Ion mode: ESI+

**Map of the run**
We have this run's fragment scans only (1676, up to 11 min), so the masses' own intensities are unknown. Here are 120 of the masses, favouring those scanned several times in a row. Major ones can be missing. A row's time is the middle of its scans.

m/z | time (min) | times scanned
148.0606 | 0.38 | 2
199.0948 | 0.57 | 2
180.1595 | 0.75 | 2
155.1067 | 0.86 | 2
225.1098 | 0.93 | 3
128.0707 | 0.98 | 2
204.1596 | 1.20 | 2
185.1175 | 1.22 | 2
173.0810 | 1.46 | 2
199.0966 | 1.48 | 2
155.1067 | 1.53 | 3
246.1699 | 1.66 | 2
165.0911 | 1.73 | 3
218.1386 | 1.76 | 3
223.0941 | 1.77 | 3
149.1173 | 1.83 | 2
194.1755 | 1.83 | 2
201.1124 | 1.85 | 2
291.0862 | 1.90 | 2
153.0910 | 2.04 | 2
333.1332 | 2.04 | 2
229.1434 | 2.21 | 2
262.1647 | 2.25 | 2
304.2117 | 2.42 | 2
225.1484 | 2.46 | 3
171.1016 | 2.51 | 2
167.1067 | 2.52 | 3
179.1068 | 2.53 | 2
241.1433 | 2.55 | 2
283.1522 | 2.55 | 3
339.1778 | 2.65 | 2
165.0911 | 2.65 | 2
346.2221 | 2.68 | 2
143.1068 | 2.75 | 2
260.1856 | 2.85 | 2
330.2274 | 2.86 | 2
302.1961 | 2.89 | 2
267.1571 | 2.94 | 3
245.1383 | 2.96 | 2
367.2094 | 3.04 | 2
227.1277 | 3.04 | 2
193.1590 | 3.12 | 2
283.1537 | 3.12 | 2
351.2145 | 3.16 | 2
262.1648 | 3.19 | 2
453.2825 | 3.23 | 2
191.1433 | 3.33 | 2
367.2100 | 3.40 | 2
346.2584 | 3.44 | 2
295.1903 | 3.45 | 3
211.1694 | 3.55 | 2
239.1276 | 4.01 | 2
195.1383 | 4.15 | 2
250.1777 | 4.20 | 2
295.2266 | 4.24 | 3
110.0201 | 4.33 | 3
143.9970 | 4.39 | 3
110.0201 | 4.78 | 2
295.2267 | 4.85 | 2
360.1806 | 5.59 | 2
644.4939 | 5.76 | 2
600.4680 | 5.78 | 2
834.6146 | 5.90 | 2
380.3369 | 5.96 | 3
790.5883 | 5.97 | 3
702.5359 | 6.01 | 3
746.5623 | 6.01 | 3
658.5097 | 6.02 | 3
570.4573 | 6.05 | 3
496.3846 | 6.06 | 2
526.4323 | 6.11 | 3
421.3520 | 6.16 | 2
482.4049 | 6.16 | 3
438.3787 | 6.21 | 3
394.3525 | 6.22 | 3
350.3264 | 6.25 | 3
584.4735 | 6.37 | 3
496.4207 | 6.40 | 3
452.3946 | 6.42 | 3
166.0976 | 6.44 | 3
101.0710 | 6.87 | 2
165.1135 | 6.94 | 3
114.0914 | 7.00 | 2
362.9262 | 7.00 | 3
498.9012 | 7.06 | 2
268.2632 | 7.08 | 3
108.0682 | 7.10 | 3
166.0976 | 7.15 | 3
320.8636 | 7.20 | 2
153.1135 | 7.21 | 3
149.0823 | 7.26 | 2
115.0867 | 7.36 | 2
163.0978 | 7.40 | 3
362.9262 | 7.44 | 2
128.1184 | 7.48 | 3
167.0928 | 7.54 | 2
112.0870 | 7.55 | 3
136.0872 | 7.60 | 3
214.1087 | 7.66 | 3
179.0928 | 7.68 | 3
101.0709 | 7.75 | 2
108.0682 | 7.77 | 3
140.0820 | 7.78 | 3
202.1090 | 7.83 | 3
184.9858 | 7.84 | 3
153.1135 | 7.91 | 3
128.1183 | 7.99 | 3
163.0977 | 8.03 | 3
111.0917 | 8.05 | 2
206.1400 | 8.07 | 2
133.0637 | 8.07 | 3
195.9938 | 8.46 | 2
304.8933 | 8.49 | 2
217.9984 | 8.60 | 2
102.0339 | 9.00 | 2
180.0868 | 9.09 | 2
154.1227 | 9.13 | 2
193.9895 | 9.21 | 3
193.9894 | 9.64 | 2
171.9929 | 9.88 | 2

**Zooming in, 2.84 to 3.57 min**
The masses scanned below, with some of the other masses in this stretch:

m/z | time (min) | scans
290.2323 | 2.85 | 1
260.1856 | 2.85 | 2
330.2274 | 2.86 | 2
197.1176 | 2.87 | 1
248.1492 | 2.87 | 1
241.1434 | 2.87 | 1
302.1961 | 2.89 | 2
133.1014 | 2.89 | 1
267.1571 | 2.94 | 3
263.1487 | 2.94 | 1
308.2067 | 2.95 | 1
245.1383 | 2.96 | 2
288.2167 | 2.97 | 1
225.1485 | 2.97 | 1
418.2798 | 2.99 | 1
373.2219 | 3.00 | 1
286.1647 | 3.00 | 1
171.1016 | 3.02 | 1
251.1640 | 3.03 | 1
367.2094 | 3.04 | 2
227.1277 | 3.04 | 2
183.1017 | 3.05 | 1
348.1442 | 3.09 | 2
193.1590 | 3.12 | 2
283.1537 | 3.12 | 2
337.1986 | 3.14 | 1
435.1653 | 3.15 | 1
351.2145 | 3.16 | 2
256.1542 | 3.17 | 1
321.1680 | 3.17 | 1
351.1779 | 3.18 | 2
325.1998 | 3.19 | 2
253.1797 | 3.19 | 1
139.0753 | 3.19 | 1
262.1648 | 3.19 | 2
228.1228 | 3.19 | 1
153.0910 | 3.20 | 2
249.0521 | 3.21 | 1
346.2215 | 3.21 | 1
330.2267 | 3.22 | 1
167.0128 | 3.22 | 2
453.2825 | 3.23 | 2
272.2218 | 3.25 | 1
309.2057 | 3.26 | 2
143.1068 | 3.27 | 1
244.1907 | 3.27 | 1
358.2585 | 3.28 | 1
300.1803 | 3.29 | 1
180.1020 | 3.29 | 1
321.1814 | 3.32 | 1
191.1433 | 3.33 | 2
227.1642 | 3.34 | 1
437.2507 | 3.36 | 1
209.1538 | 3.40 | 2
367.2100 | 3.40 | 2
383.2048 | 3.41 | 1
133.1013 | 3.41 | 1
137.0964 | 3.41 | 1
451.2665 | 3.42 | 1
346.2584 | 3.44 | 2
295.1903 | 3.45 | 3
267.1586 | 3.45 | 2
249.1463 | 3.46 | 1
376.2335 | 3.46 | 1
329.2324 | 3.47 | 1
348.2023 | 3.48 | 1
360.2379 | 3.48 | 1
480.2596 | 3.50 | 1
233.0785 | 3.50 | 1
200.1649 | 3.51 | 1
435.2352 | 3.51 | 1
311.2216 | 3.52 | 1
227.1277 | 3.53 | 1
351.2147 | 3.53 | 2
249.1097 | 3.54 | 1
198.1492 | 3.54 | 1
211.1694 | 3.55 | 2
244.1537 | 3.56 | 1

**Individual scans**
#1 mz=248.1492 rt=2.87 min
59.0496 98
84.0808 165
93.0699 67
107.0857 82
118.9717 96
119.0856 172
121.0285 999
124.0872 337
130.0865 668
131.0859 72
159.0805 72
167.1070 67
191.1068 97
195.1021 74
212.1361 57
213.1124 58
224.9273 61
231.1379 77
Ion formula C11H22NO5+; adduct and structure open. A better scan would help confirm this.
Peak formulas, by exact mass:
  213.1124: C11H17O4+ (H2O + NH3 lost)
  195.1021: C11H15O3+ (2 H2O + NH3 lost)
  167.1070: C10H15O2+
  159.0805: C11H11O+
  131.0859: C10H11+
  121.0285: C7H5O2+
  119.0856: C9H11+
  107.0857: C8H11+
  93.0699: C7H9+
  59.0496: C3H7O+ (C8H15NO4 lost)

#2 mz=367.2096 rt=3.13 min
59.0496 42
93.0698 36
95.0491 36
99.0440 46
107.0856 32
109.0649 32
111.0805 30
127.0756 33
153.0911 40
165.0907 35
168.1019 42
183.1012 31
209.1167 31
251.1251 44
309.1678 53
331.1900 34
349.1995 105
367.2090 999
Tentatively the lipid FA 18:2;O4 (C18H32O6, [M+Na]+).
Peak formulas, by exact mass:
  367.2090: precursor
  349.1995: C18H30NaO5+ (H2O lost)
  309.1678: C15H26NaO5+ (C3H6O lost)
  251.1251: C12H20NaO4+ (C6H12O2 lost)
  209.1167: C12H17O3+
  183.1012: C10H15O3+ (C8H17NaO3 lost)
  165.0907: C10H13O2+
  153.0911: C9H13O2+
  127.0756: C7H11O2+
  111.0805: C7H11O+
  109.0649: C7H9O+
  107.0856: C8H11+
  99.0440: C5H7O2+
  95.0491: C6H7O+
  93.0698: C7H9+
  59.0496: C3H7O+

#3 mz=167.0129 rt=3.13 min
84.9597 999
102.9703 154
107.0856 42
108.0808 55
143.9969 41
Likely inorganic or metal-containing ion.

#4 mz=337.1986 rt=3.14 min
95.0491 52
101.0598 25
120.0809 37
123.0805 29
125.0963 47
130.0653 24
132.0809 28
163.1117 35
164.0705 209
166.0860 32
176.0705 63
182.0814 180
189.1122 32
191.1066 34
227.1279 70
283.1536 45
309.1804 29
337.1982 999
By mass alone: 132.0809 C9H10N+, 130.0653 C9H8N+, 125.0963 C8H13O+, 123.0805 C8H11O+, 120.0809 C8H10N+, 101.0598 C5H9O2+, 95.0491 C6H7O+. Commonly read as 120.0809 (phenylalanine immonium), though other structures fit. No confident formula. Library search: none.

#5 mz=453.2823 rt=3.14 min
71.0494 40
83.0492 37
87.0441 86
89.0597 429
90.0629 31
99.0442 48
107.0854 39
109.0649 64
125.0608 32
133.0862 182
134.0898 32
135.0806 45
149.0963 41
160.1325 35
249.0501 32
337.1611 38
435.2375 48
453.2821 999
By mass alone: 149.0963 C10H13O+, 135.0806 C9H11O+, 133.0862 C6H13O3+, 109.0649 C7H9O+, 107.0854 C8H11+, 99.0442 C5H7O2+, 89.0597 C4H9O2+, 87.0441 C4H7O2+, 83.0492 C5H7O+, 71.0494 C4H7O+. Commonly read as 133.0862 (polyethylene glycol unit), 89.0597 (polyethylene glycol unit), though other structures fit. Formula candidates: C23H42NaO7+, score 0.14. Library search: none.

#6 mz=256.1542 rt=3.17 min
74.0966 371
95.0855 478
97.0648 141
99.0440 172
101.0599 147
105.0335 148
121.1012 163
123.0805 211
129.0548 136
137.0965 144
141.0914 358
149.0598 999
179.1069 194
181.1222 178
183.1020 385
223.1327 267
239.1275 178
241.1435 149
Ion formula C13H22NO4+; adduct and structure open. Class: Benzene and substituted derivatives.
Peak formulas, by exact mass:
  239.1275: C13H19O4+ (NH3 lost)
  183.1020: C10H15O3+ (C3H7NO lost)
  181.1222: C11H17O2+ (C2H5NO2 lost)
  179.1069: C11H15O2+ (C2H7NO2 lost)
  141.0914: C8H13O2+ (C5H9NO2 lost)
  137.0965: C9H13O+ (C4H9NO3 lost)
  129.0548: C6H9O3+ (C7H13NO lost)
  123.0805: C8H11O+ (C5H11NO3 lost)
  121.1012: C9H13+ (C4H9NO4 lost)
  105.0335: C7H5O+
  101.0599: C5H9O2+ (C8H13NO2 lost)
  99.0440: C5H7O2+ (C8H15NO2 lost)
  97.0648: C6H9O+ (C7H13NO3 lost)
  95.0855: C7H11+ (C6H11NO4 lost)

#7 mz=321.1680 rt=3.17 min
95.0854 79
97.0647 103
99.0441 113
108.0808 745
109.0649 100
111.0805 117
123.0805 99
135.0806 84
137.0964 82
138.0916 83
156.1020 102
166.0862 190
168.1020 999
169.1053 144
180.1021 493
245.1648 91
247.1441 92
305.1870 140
By mass alone: 168.1020 C9H14NO2+, 156.1020 C8H14NO2+, 138.0916 C8H12NO+, 137.0964 C9H13O+, 135.0806 C9H11O+, 123.0805 C8H11O+, 111.0805 C7H11O+, 109.0649 C7H9O+, 108.0808 C7H10N+, 99.0441 C5H7O2+, 97.0647 C6H9O+, 95.0854 C7H11+. No confident formula. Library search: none.

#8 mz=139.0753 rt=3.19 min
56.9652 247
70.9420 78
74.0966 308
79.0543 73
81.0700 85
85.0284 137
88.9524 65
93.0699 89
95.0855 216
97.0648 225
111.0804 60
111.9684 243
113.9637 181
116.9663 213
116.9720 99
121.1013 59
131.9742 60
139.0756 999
Mass differences fit C2H2O to 97.0648, CO2 to 95.0855, CH2O2 to 93.0699, C2H4O2 to 79.0543. By mass alone: 111.0804 C7H11O+, 97.0648 C6H9O+, 95.0855 C7H11+, 93.0699 C7H9+, 85.0284 C4H5O2+, 81.0700 C6H9+, 79.0543 C6H7+, 74.0966 C4H12N+. No confident formula. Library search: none.

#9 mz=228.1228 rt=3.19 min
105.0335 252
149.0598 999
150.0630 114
[M+NH4]+ of C11H14O4, probably 2-(2-Hydroxyethoxy)ethyl benzoate, O=C(OCCOCCO)c1ccccc1. Class: Benzene and substituted derivatives.
Peak formulas, by exact mass:
  149.0598: C9H9O2+
  105.0335: C7H5O+ benzoyl
Ranked candidates for C11H14O4 [M+NH4]+:
  2-(2-Hydroxyethoxy)ethyl benzoate, O=C(OCCOCCO)c1ccccc1 (0.82)
  none of these (0.18)

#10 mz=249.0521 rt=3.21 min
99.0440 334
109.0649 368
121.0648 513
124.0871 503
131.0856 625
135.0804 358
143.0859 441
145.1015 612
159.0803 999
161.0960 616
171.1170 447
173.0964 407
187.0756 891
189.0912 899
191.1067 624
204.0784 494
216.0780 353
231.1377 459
Appears at about the same time as scan 9, and the two masses fit one molecule, C11H14O4, as [M+NH4]+ there and [M+K]+ here. That would make the ion C11H14KO4+.
Peak formulas, by exact mass:
  159.0803: C11H11O+
  135.0804: C9H11O+ (C2H3KO3 lost)
  131.0856: C10H11+ (CH3KO4 lost)
  121.0648: C8H9O+ (C3H5KO3 lost)
  109.0649: C7H9O+ (C4H5KO3 lost)
  99.0440: C5H7O2+ (C6H7KO2 lost)

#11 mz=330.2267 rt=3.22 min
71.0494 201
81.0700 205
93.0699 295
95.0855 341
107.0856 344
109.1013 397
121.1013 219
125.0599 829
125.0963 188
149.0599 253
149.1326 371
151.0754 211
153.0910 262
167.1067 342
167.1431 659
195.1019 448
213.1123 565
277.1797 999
C17H32NO5+; most likely C17H28O5 as [M+NH4]+. No structure assigned.
Peak formulas, by exact mass:
  277.1797: C17H25O3+ (2 H2O + NH3 lost)
  213.1123: C11H17O4+ (C6H15NO lost)
  167.1431: C11H19O+ (C6H13NO4 lost)
  167.1067: C10H15O2+ (C7H17NO3 lost)
  153.0910: C9H13O2+ (C8H19NO3 lost)
  151.0754: C9H11O2+
  149.1326: C11H17+ (C6H15NO5 lost)
  149.0599: C9H9O2+
  125.0963: C8H13O+
  125.0599: C7H9O2+
  121.1013: C9H13+
  109.1013: C8H13+
  107.0856: C8H11+
  95.0855: C7H11+
  93.0699: C7H9+
  81.0700: C6H9+
  71.0494: C4H7O+

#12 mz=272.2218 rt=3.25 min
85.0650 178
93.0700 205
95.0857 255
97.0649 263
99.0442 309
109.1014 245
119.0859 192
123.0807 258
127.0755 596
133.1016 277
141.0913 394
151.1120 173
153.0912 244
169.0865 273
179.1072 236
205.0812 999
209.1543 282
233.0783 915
Ion formula C15H30NO3+; adduct and structure open. A better scan would help confirm this.
Peak formulas, by exact mass:
  209.1543: C13H21O2+
  141.0913: C8H13O2+ (C7H17NO lost)
  133.1016: C10H13+
  127.0755: C7H11O2+ (C8H19NO lost)
  123.0807: C8H11O+
  119.0859: C9H11+
  109.1014: C8H13+ (C7H17NO3 lost)
  99.0442: C5H7O2+ (C10H23NO lost)
  97.0649: C6H9O+ (C9H21NO2 lost)
  95.0857: C7H11+ (C8H19NO3 lost)
  93.0700: C7H9+
  85.0650: C5H9O+ (C10H21NO2 lost)

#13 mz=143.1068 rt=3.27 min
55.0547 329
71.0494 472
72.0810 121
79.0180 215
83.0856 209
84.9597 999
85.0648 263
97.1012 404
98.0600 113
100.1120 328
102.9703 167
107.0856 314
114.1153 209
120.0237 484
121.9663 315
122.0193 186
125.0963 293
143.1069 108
C8H15O2+; most likely C8H14O2 as [M+H]+. No structure assigned. Much of the strong signal is not assigned to this ion.

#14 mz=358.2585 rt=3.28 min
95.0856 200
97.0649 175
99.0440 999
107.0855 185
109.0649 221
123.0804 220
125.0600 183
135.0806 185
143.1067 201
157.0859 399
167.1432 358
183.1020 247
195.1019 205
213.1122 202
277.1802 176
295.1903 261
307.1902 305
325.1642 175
C19H36NO5+; most likely C19H32O5 as [M+NH4]+. No structure assigned.
Peak formulas, by exact mass:
  295.1903: C17H27O4+
  277.1802: C17H25O3+
  213.1122: C11H17O4+ (C8H19NO lost)
  195.1019: C11H15O3+
  183.1020: C10H15O3+ (C9H21NO2 lost)
  167.1432: C11H19O+ (C8H17NO4 lost)
  157.0859: C8H13O3+
  143.1067: C8H15O2+
  135.0806: C9H11O+
  125.0600: C7H9O2+
  123.0804: C8H11O+
  109.0649: C7H9O+
  107.0855: C8H11+
  99.0440: C5H7O2+
  97.0649: C6H9O+
  95.0856: C7H11+

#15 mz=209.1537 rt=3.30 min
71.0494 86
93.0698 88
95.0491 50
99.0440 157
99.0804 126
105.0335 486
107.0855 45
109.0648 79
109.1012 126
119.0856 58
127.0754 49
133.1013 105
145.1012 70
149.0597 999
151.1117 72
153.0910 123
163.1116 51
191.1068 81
C13H21O2+; most likely C13H20O2 as [M+H]+. No structure assigned.
Peak formulas, by exact mass:
  163.1116: C11H15O+ (C2H6O lost)
  153.0910: C9H13O2+ (C4H8 lost)
  151.1117: C10H15O+ (C3H6O lost)
  145.1012: C11H13+
  133.1013: C10H13+ (C3H8O2 lost)
  127.0754: C7H11O2+ (C6H10 lost)
  119.0856: C9H11+ (C4H10O2 lost)
  109.1012: C8H13+ (C5H8O2 lost)
  109.0648: C7H9O+ (C6H12O lost)
  107.0855: C8H11+ (C5H10O2 lost)
  105.0335: C7H5O+
  99.0804: C6H11O+ (C7H10O lost)
  99.0440: C5H7O2+ (C8H14 lost)
  95.0491: C6H7O+ (C7H14O lost)
  93.0698: C7H9+ (C6H12O2 lost)
  71.0494: C4H7O+ (C9H14O lost)

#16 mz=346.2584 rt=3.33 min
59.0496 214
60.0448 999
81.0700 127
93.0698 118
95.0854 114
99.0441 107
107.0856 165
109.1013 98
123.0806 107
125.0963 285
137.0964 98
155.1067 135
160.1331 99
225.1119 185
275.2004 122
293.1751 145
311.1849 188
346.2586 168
Best ion formula, uncertain: C18H36NO5+. A better scan would help confirm this.
Peak formulas, by exact mass:
  346.2586: precursor
  275.2004: C18H27O2+
  160.1331: C8H18NO2+ (C10H18O3 lost)
  155.1067: C9H15O2+ (C9H21NO3 lost)
  137.0964: C9H13O+
  125.0963: C8H13O+
  123.0806: C8H11O+
  109.1013: C8H13+
  107.0856: C8H11+
  99.0441: C5H7O2+
  95.0854: C7H11+
  93.0698: C7H9+
  81.0700: C6H9+
  60.0448: C2H6NO+
  59.0496: C3H7O+

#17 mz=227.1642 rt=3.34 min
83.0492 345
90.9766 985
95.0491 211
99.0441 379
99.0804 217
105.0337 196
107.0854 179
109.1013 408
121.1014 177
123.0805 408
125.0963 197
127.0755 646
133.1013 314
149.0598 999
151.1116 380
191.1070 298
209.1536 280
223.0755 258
C13H23O3+; most likely C13H22O3 as [M+H]+. No structure assigned.
Peak formulas, by exact mass:
  209.1536: C13H21O2+ (H2O lost)
  151.1116: C10H15O+ (C3H8O2 lost)
  133.1013: C10H13+
  127.0755: C7H11O2+ (C6H12O lost)
  125.0963: C8H13O+ (C5H10O2 lost)
  123.0805: C8H11O+ (C5H12O2 lost)
  121.1014: C9H13+ (C4H10O3 lost)
  109.1013: C8H13+ (C5H10O3 lost)
  107.0854: C8H11+ (C5H12O3 lost)
  105.0337: C7H5O+
  99.0804: C6H11O+ (C7H12O2 lost)
  99.0441: C5H7O2+ (C8H16O lost)
  95.0491: C6H7O+ (C7H16O2 lost)
  83.0492: C5H7O+ (C8H16O2 lost)

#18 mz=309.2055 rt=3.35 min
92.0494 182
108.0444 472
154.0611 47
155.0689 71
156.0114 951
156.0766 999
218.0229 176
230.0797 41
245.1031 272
Ion formula C18H29O4+; adduct and structure open. A better scan would help confirm this. Much of the strong signal is not assigned to this ion.

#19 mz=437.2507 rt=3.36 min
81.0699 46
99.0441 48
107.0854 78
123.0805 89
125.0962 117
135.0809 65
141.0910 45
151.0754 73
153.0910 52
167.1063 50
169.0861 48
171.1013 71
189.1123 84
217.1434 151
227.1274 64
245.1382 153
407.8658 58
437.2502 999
Best ion formula, uncertain: C22H38NaO7+. The call may need more than this one scan.
Peak formulas, by exact mass:
  437.2502: precursor
  245.1382: C12H21O5+ (C10H17NaO2 lost)
  227.1274: C12H19O4+
  217.1434: C11H21O4+
  189.1123: C9H17O4+
  171.1013: C9H15O3+
  169.0861: C9H13O3+
  167.1063: C10H15O2+
  153.0910: C9H13O2+
  151.0754: C9H11O2+
  141.0910: C8H13O2+
  135.0809: C9H11O+
  125.0962: C8H13O+
  123.0805: C8H11O+
  107.0854: C8H11+
  99.0441: C5H7O2+
  81.0699: C6H9+

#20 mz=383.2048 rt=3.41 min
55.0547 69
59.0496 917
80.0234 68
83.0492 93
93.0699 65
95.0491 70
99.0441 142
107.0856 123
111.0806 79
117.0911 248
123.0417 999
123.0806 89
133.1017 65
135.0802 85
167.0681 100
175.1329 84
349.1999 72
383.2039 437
Best ion formula, uncertain: C18H32NaO7+. This ion alone may not settle the call.
Peak formulas, by exact mass:
  383.2039: precursor
  175.1329: C9H19O3+
  167.0681: C7H12NaO3+
  135.0802: C9H11O+
  133.1017: C10H13+
  123.0806: C8H11O+
  123.0417: C5H8NaO2+
  117.0911: C6H13O2+
  111.0806: C7H11O+
  107.0856: C8H11+
  99.0441: C5H7O2+
  95.0491: C6H7O+
  93.0699: C7H9+
  83.0492: C5H7O+
  59.0496: C3H7O+
  55.0547: C4H7+

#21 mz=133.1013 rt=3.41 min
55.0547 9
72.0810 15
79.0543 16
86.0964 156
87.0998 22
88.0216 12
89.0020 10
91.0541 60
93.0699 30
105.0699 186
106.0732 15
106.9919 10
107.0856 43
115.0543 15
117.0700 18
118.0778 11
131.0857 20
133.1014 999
Mass differences fit C2H4 to 105.0699, C3H6 to 91.0541. By mass alone: 131.0857 C10H11+, 117.0700 C9H9+, 107.0856 C8H11+, 105.0699 C8H9+, 93.0699 C7H9+, 91.0541 C7H7+, 79.0543 C6H7+. Commonly read as 91.0541 (benzyl or tropylium), though other structures fit. No confident formula. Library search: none.

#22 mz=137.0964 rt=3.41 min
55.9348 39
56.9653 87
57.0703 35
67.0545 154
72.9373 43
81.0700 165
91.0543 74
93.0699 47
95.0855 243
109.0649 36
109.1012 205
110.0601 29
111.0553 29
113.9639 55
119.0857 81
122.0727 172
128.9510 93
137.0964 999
C9H13O+; most likely C9H12O as [M+H]+. No structure assigned.
Peak formulas, by exact mass:
  137.0964: precursor
  122.0727: C8H10O+•
  119.0857: C9H11+ (H2O lost)
  109.1012: C8H13+ (CO lost)
  109.0649: C7H9O+ (C2H4 lost)
  95.0855: C7H11+ (C2H2O lost)
  93.0699: C7H9+ (C2H4O lost)
  91.0543: C7H7+ (C2H6O lost)
  81.0700: C6H9+ (C3H4O lost)
  67.0545: C5H7+ (C4H6O lost)
  57.0703: C4H9+ (C5H4O lost)

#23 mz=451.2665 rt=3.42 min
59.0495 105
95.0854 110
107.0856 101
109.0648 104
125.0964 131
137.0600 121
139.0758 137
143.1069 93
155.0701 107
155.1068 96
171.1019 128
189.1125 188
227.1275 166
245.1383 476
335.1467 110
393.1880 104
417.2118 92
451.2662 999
By mass alone: 171.1019 C9H15O3+, 155.1068 C9H15O2+, 155.0701 C8H11O3+, 143.1069 C8H15O2+, 139.0758 C8H11O2+, 137.0600 C8H9O2+, 125.0964 C8H13O+, 109.0648 C7H9O+, 107.0856 C8H11+, 95.0854 C7H11+, 59.0495 C3H7O+. Formula candidates: C23H40NaO7+, score 0.21. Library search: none.

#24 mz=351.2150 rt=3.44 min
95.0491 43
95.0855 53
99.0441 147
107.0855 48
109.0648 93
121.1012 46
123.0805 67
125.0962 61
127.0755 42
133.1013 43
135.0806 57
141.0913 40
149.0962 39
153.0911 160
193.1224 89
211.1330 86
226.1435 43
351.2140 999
By mass alone: 153.0911 C9H13O2+, 149.0962 C10H13O+, 141.0913 C8H13O2+, 135.0806 C9H11O+, 133.1013 C10H13+, 127.0755 C7H11O2+, 125.0962 C8H13O+, 123.0805 C8H11O+, 121.1012 C9H13+, 109.0648 C7H9O+, 107.0855 C8H11+, 99.0441 C5H7O2+, 95.0855 C7H11+, 95.0491 C6H7O+. Formula candidates: C18H32NaO5+, score 0.18. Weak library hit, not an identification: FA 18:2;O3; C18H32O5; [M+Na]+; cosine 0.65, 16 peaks.

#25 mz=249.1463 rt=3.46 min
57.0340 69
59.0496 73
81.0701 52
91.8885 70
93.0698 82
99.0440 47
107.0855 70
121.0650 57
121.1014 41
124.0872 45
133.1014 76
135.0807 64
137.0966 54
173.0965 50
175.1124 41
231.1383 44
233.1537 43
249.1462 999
C13H22NaO3+; most likely C13H22O3 as [M+Na]+. No structure assigned. This ion alone may not settle the call.
Peak formulas, by exact mass:
  249.1462: precursor
  175.1124: C12H15O+
  137.0966: C9H13O+ (C4H9NaO2 lost)
  135.0807: C9H11O+
  133.1014: C10H13+
  121.1014: C9H13+ (C4H9NaO3 lost)
  121.0650: C8H9O+
  107.0855: C8H11+ (C5H11NaO3 lost)
  99.0440: C5H7O2+ (C8H15NaO lost)
  93.0698: C7H9+ (C6H13NaO3 lost)
  81.0701: C6H9+ (C7H13NaO3 lost)
  59.0496: C3H7O+ (C10H15NaO2 lost)
  57.0340: C3H5O+ (C10H17NaO2 lost)

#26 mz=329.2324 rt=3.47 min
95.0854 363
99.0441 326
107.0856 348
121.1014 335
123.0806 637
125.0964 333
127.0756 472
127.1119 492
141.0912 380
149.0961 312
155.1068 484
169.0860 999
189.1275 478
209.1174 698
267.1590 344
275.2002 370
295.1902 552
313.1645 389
Best ion formula, uncertain: C18H33O5+.
Peak formulas, by exact mass:
  295.1902: C17H27O4+
  275.2002: C18H27O2+ (3 H2O lost)
  267.1590: C15H23O4+
  169.0860: C9H13O3+ (C9H20O2 lost)
  155.1068: C9H15O2+ (C9H18O3 lost)
  149.0961: C10H13O+
  141.0912: C8H13O2+ (C10H20O3 lost)
  127.1119: C8H15O+
  127.0756: C7H11O2+
  125.0964: C8H13O+
  123.0806: C8H11O+
  121.1014: C9H13+
  107.0856: C8H11+
  99.0441: C5H7O2+
  95.0854: C7H11+

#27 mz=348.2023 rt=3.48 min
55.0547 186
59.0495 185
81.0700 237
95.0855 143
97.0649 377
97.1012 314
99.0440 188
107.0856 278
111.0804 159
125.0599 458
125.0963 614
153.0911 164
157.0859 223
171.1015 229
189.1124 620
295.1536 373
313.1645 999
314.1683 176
C16H30NO7+; most likely C16H26O7 as [M+NH4]+. No structure assigned.
Peak formulas, by exact mass:
  313.1645: C16H25O6+ (H2O + NH3 lost)
  295.1536: C16H23O5+ (2 H2O + NH3 lost)
  189.1124: C9H17O4+ (C7H13NO3 lost)
  171.1015: C9H15O3+ (C7H15NO4 lost)
  157.0859: C8H13O3+ (C8H17NO4 lost)
  153.0911: C9H13O2+ (C7H17NO5 lost)
  125.0963: C8H13O+
  125.0599: C7H9O2+
  111.0804: C7H11O+
  107.0856: C8H11+
  99.0440: C5H7O2+
  97.1012: C7H13+
  97.0649: C6H9O+
  95.0855: C7H11+
  81.0700: C6H9+
  59.0495: C3H7O+
  55.0547: C4H7+
Ranked candidates for C16H26O7 [M+NH4]+:
  O=C(O)CCCCCCCC(=O)OC(=O)CCCCCC(=O)O (in silico) (0.11)
  none of these (0.89)

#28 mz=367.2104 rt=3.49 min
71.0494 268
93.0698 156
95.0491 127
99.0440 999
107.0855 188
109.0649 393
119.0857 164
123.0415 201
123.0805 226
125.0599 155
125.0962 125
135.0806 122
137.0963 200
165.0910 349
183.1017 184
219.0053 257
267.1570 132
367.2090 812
Formula candidates: C20H31O6+, score 0.64. Under C20H31O6+: fragment formulas: 183.1017 C10H15O3+, 165.0910 C10H13O2+, 137.0963 C9H13O+, 135.0806 C9H11O+, 125.0962 C8H13O+, 125.0599 C7H9O2+, 123.0805 C8H11O+, 119.0857 C9H11+, 109.0649 C7H9O+, 107.0855 C8H11+, 99.0440 C5H7O2+, 95.0491 C6H7O+, 93.0698 C7H9+, 71.0494 C4H7O+. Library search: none.

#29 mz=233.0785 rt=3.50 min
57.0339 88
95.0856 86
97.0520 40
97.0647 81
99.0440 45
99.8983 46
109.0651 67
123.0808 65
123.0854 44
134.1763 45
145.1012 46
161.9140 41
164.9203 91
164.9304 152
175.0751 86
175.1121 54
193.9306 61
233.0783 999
Best ion formula, uncertain: C11H14NaO4+. A better scan would help confirm this.

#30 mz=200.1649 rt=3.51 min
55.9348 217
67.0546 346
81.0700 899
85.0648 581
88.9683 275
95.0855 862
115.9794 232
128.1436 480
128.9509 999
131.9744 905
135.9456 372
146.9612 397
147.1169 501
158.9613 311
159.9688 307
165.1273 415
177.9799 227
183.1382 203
Best ion formula, uncertain: C11H22NO2+. A better scan would help confirm this.
Peak formulas, by exact mass:
  183.1382: C11H19O2+ (NH3 lost)
  165.1273: C11H17O+ (H2O + NH3 lost)
  147.1169: C11H15+ (2 H2O + NH3 lost)
  95.0855: C7H11+ (C4H11NO2 lost)
  85.0648: C5H9O+ (C6H13NO lost)
  81.0700: C6H9+ (C5H13NO2 lost)
  67.0546: C5H7+ (C6H15NO2 lost)

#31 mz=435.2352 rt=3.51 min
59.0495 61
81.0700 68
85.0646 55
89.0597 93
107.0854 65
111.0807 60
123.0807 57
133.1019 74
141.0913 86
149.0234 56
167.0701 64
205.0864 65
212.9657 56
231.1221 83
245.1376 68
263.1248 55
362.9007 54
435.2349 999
Best ion formula, uncertain: C22H36NaO7+.
Peak formulas, by exact mass:
  435.2349: precursor
  263.1248: C13H20NaO4+ (C9H16O3 lost)
  245.1376: C12H21O5+ (C10H15NaO2 lost)
  231.1221: C11H19O5+
  205.0864: C12H13O3+
  167.0701: C9H11O3+
  149.0234: C8H5O3+
  141.0913: C8H13O2+
  133.1019: C10H13+
  123.0807: C8H11O+
  111.0807: C7H11O+
  107.0854: C8H11+
  89.0597: C4H9O2+
  85.0646: C5H9O+
  81.0700: C6H9+
  59.0495: C3H7O+

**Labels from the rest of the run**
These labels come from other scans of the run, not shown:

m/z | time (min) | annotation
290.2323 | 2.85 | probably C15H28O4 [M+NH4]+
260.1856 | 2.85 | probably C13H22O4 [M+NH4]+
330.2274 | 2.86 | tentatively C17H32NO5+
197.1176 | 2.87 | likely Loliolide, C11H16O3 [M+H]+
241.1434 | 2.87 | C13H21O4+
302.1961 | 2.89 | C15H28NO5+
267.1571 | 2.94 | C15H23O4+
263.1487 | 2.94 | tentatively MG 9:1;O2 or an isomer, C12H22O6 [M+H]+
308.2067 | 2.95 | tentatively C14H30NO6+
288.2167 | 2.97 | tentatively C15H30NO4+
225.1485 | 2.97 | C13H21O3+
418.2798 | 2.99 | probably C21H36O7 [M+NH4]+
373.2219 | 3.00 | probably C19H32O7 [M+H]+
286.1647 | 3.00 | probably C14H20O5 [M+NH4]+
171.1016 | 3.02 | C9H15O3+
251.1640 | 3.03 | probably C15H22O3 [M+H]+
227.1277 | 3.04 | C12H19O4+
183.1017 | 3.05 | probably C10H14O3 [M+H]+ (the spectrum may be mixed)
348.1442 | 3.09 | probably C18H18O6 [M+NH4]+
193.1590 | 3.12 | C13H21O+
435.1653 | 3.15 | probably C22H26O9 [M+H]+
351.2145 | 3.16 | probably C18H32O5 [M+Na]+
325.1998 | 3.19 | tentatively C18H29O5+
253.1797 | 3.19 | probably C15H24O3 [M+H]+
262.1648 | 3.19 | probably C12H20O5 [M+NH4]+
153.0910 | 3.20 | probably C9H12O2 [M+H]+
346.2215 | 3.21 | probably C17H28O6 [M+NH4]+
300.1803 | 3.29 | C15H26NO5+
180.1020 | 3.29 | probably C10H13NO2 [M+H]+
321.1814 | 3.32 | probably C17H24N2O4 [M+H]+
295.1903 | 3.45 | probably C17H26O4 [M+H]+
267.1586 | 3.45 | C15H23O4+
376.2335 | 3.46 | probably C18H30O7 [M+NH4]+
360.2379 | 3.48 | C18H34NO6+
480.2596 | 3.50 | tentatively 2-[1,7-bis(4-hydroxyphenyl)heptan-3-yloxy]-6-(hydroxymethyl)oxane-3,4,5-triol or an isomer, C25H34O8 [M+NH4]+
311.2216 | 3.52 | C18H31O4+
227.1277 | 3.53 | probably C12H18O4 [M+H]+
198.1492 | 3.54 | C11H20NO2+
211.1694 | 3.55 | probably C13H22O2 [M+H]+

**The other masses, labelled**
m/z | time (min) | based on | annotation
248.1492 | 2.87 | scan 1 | probably C11H22NO5+
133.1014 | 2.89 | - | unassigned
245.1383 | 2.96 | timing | probably [M+H-H2O]+ of the molecule that gives 263.1487 (tentatively MG 9:1;O2 or an isomer)
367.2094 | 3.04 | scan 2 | tentatively FA 18:2;O4, C18H32O6 [M+Na]+
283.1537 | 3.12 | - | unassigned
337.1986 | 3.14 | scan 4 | unassigned
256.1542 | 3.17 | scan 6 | C13H22NO4+
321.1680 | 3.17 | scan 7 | unassigned
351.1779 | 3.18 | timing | probably [M+Na]+ of the molecule that gives 346.2215 (C17H28O6)
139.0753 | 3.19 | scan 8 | unassigned
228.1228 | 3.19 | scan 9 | likely 2-(2-Hydroxyethoxy)ethyl benzoate, C11H14O4 [M+NH4]+, usually a lab contaminant
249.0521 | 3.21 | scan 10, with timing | probably [M+K]+ of the molecule that gives 228.1228 (likely 2-(2-Hydroxyethoxy)ethyl benzoate), usually a lab contaminant
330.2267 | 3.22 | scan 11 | probably C17H28O5 [M+NH4]+
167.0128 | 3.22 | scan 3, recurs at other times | probably an inorganic or metal-containing ion (perhaps background, or a peak's tail)
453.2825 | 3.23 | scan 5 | unassigned
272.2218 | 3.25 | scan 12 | probably C15H30NO3+
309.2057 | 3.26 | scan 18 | probably C18H29O4+ (the spectrum may be mixed)
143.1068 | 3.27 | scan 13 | probably C8H14O2 [M+H]+ (the spectrum may be mixed)
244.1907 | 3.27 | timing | probably [M+NH4]+ of the molecule that gives 227.1642 (C13H22O3)
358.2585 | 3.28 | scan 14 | probably C19H32O5 [M+NH4]+
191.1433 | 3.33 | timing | probably [M+H-2H2O]+ of the molecule that gives 227.1642 (C13H22O3)
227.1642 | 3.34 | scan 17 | probably C13H22O3 [M+H]+
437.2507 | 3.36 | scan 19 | tentatively C22H38NaO7+
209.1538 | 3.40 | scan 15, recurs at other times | probably C13H20O2 [M+H]+ (perhaps background, or a peak's tail)
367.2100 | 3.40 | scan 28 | unassigned
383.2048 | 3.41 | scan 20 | tentatively C18H32NaO7+
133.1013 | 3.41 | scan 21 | unassigned
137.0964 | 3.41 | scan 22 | probably C9H12O [M+H]+
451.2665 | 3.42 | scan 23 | unassigned
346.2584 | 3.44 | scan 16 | tentatively C18H36NO5+
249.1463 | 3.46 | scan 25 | probably C13H22O3 [M+Na]+
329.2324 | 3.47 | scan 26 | tentatively C18H33O5+
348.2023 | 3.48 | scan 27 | probably C16H26O7 [M+NH4]+
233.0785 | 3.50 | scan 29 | tentatively C11H14NaO4+
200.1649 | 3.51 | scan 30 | tentatively C11H22NO2+
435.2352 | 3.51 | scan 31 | tentatively C22H36NaO7+
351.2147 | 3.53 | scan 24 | unassigned
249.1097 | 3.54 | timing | probably [M+Na]+ of the molecule that gives 227.1277 (C12H18O4)
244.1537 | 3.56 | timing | probably [M+NH4]+ of the molecule that gives 227.1277 (C12H18O4)

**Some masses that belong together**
- At 2.94 min, 2 masses probably come from one molecule, tentatively MG 9:1;O2 or an isomer (C12H22O6): 263.1487 [M+H]+ and 245.1383 [M+H-H2O]+.
- At 3.19 min, 2 masses probably come from one molecule, likely 2-(2-Hydroxyethoxy)ethyl benzoate (C11H14O4), usually a lab contaminant: 228.1228 [M+NH4]+ and 249.0521 [M+K]+.
- At 3.21 min, 2 masses probably come from one molecule, C17H28O6: 346.2215 [M+NH4]+ and 351.1779 [M+Na]+.
- At 3.34 min, 3 masses probably come from one molecule, C13H22O3: 227.1642 [M+H]+, 244.1907 [M+NH4]+ and 191.1433 [M+H-2H2O]+.
- At 3.53 min, 3 masses probably come from one molecule, C12H18O4: 227.1277 [M+H]+, 249.1097 [M+Na]+ and 244.1537 [M+NH4]+.